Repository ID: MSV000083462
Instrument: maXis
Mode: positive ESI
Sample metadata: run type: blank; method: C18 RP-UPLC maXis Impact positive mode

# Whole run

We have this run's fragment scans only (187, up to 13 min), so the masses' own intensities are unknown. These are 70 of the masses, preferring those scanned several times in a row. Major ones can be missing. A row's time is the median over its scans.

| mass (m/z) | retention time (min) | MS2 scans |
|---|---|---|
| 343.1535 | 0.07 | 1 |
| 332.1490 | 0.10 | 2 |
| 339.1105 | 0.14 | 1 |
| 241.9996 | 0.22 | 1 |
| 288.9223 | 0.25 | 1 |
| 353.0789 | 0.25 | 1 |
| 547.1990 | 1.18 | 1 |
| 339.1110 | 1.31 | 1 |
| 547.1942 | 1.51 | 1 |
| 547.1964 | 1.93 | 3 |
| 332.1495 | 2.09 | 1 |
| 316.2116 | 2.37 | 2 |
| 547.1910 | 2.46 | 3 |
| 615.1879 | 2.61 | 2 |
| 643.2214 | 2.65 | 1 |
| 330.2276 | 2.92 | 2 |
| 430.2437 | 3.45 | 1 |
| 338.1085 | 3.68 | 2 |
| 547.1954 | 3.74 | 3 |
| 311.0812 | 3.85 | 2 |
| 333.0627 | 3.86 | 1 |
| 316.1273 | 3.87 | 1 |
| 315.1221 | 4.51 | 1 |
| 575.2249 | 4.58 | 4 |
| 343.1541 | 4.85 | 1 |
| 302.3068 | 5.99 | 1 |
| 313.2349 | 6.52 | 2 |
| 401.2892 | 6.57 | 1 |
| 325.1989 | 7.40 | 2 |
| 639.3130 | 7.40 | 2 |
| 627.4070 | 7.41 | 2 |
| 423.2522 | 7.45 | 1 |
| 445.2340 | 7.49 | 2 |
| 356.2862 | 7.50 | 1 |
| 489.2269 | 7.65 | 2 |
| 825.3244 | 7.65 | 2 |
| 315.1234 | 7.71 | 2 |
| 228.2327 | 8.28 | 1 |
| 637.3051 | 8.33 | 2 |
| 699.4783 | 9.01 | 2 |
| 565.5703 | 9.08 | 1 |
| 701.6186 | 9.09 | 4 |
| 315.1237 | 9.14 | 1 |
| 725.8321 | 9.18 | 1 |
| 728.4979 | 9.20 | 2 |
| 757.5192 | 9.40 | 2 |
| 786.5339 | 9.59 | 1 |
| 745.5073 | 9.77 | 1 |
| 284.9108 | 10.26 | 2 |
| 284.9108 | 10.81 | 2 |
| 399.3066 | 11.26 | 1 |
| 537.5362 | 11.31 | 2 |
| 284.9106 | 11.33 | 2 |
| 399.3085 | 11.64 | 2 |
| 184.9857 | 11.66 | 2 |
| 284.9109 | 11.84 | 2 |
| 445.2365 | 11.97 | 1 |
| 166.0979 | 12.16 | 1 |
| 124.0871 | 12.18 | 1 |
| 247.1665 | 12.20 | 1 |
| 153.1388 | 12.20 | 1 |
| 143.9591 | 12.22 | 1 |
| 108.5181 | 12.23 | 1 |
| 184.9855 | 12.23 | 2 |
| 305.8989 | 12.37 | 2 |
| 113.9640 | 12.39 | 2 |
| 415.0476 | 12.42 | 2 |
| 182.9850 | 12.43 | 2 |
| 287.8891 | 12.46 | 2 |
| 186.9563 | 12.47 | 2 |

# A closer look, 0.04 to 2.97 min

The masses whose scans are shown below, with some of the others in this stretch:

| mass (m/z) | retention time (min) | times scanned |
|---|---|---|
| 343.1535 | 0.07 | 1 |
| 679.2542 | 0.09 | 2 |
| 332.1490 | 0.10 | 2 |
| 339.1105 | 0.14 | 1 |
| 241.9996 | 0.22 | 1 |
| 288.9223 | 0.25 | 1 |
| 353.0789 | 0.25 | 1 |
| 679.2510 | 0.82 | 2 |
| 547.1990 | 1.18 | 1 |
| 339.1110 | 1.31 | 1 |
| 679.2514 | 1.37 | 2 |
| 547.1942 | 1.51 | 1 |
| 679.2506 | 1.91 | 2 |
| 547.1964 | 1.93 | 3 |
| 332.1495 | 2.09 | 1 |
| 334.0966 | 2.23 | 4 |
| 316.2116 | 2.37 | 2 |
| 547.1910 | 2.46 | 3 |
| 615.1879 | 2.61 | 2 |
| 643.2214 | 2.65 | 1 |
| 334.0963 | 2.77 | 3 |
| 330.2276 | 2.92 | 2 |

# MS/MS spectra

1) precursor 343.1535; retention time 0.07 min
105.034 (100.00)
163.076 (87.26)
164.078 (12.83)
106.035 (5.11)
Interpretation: [M+H]+ of C20H22O5; best candidate, uncertain: Di(propylene glycol) dibenzoate, CC(COCC(C)OC(=O)c1ccccc1)OC(=O)c1ccccc1. (p = 0.61). Class: Benzene and substituted derivatives.
Candidates for C20H22O5 [M+H]+, with the chance of each: 0.61 Di(propylene glycol) dibenzoate, CC(COCC(C)OC(=O)c1ccccc1)OC(=O)c1ccccc1; 0.11 2-(2-benzoyloxypropoxy)propyl benzoate, CC(COC(=O)c1ccccc1)OCC(C)OC(=O)c1ccccc1; 0.10 3-(3-benzoyloxypropoxy)propyl benzoate, O=C(OCCCOCCCOC(=O)c1ccccc1)c1ccccc1; 0.09 2-(1-benzoyloxypropan-2-yloxy)propyl benzoate, CC(COC(=O)c1ccccc1)OC(C)COC(=O)c1ccccc1; 0.09 other
Peak assignments: 163.076 C10H11O2+; 105.034 C7H5O+

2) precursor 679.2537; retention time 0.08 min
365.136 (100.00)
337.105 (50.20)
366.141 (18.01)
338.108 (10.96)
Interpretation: Formula candidates: C40H39O10+ 0.14.

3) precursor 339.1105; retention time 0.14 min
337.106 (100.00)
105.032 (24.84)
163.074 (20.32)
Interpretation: Likely Diethylene glycol dibenzoate, O=C(OCCOCCOC(=O)c1ccccc1)c1ccccc1 (C18H18O5, [M+Na]+). What was isolated is the M+2 isotope of that ion. (p = 0.72)

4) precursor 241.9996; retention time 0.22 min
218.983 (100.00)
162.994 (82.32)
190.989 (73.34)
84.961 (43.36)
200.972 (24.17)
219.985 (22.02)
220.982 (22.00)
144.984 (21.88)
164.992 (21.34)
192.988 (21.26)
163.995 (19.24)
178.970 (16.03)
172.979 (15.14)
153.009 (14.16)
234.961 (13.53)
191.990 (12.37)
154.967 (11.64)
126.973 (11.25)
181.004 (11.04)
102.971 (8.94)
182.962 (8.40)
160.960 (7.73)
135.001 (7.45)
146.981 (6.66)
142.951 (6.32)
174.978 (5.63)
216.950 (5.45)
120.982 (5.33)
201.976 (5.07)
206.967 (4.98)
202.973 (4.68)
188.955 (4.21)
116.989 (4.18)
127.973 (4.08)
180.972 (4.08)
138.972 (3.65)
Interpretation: Likely inorganic or metal-containing ion. (p = 0.80)

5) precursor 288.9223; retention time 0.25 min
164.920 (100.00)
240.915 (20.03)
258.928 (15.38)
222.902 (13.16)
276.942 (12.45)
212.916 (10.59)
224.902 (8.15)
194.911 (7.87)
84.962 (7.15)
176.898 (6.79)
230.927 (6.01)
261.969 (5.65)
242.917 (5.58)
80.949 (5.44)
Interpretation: Likely inorganic or metal-containing ion. (p = 0.80)

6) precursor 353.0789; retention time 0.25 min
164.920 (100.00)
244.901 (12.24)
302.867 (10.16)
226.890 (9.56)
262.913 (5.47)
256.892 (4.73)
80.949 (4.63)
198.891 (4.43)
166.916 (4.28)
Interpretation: Ion formula probably C15H23NaO2PS2+. (p = 0.75).
Peak assignments: 164.920 CH3NaO2PS2+

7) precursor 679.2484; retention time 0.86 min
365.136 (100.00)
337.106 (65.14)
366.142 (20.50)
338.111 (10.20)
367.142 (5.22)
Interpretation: Formula candidates: C29H43O18+ 0.18.

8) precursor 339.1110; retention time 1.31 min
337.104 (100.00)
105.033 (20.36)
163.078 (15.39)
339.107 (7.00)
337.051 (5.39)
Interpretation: [M+Na]+ of C18H18O5; best candidate, uncertain: Diethylene glycol dibenzoate, O=C(OCCOCCOC(=O)c1ccccc1)c1ccccc1. What was isolated is the M+2 isotope of that ion. (p = 0.67)

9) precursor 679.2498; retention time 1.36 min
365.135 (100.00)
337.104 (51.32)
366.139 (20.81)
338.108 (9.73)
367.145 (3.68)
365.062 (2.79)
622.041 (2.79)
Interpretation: Formula candidates: C29H43O18+ 0.10.

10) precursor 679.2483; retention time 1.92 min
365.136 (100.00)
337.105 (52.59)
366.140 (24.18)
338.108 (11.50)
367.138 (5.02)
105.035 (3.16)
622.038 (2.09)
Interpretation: Formula candidates: C29H43O18+ 0.20.

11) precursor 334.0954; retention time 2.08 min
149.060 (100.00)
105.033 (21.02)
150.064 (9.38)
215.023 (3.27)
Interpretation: Formula candidates: C15H17N3O4P+ 0.11.

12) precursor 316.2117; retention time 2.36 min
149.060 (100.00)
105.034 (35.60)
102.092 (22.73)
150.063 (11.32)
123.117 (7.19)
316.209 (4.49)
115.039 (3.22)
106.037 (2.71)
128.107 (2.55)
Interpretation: Ion C16H30NO5+, likely [M+H]+ of C16H29NO5; structure open. A better scan would help confirm this. (p = 0.85).
Candidates for C16H29NO5 [M+H]+, with the chance of each: 0.09 COC(=O)CCC(=O)OCCN1C(C)(C)CC(O)CC1(C)C; 0.03 CC1(C)CC(OC(=O)CCCC(=O)O)CC(C)(C)N1CCO (in silico); 0.88 other
Peak assignments: 316.209 C16H30NO5+ (precursor); 149.060 C9H9O2+; 123.117 C9H15+; 105.034 C7H5O+; 102.092 C5H12NO+

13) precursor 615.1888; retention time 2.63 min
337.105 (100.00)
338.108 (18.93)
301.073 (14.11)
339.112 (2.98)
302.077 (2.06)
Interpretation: Ion formula probably C26H40NaO11S2+. Another ion of the same compound would help confirm this. (p = 0.67)

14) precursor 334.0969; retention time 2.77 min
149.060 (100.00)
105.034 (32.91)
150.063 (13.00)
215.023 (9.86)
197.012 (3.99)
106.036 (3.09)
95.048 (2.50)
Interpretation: Unknown.

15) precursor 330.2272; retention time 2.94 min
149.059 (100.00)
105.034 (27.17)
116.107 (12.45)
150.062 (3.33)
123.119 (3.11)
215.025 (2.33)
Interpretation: Ion formula probably C16H30N3O4+. What was isolated is the M+2 isotope of that ion. (p = 0.52)

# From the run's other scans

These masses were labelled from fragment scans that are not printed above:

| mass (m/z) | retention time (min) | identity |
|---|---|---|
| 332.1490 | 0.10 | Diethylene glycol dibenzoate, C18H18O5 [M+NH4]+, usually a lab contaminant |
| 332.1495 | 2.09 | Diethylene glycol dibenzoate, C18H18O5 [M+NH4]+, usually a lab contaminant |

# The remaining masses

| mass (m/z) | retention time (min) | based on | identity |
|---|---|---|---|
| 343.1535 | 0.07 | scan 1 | tentatively Di(propylene glycol) dibenzoate, C20H22O5 [M+H]+, usually a lab contaminant |
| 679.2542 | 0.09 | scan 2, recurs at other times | unlabelled (perhaps background, or a peak's tail) |
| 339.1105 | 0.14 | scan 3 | perhaps an isotope peak of C18H18NaO5+ |
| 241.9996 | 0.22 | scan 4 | probably an inorganic or metal-containing ion |
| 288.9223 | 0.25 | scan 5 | probably an inorganic or metal-containing ion |
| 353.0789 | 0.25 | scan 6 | tentatively C15H23NaO2PS2+ |
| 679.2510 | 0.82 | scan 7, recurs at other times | unlabelled (perhaps background, or a peak's tail) |
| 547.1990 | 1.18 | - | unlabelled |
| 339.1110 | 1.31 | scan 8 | perhaps an isotope peak of C18H18NaO5+ |
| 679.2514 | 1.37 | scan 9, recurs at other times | unlabelled (perhaps background, or a peak's tail) |
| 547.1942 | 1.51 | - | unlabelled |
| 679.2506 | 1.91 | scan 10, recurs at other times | unlabelled (perhaps background, or a peak's tail) |
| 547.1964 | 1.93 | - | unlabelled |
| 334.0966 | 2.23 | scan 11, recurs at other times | unlabelled (perhaps background, or a peak's tail) |
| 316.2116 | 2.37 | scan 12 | probably C16H29NO5 [M+H]+ |
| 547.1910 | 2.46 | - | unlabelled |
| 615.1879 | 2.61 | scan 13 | tentatively C26H40NaO11S2+ |
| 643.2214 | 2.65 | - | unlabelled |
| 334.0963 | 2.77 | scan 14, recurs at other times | unlabelled (perhaps background, or a peak's tail) |
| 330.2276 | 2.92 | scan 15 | perhaps an isotope peak of C16H30N3O4+ |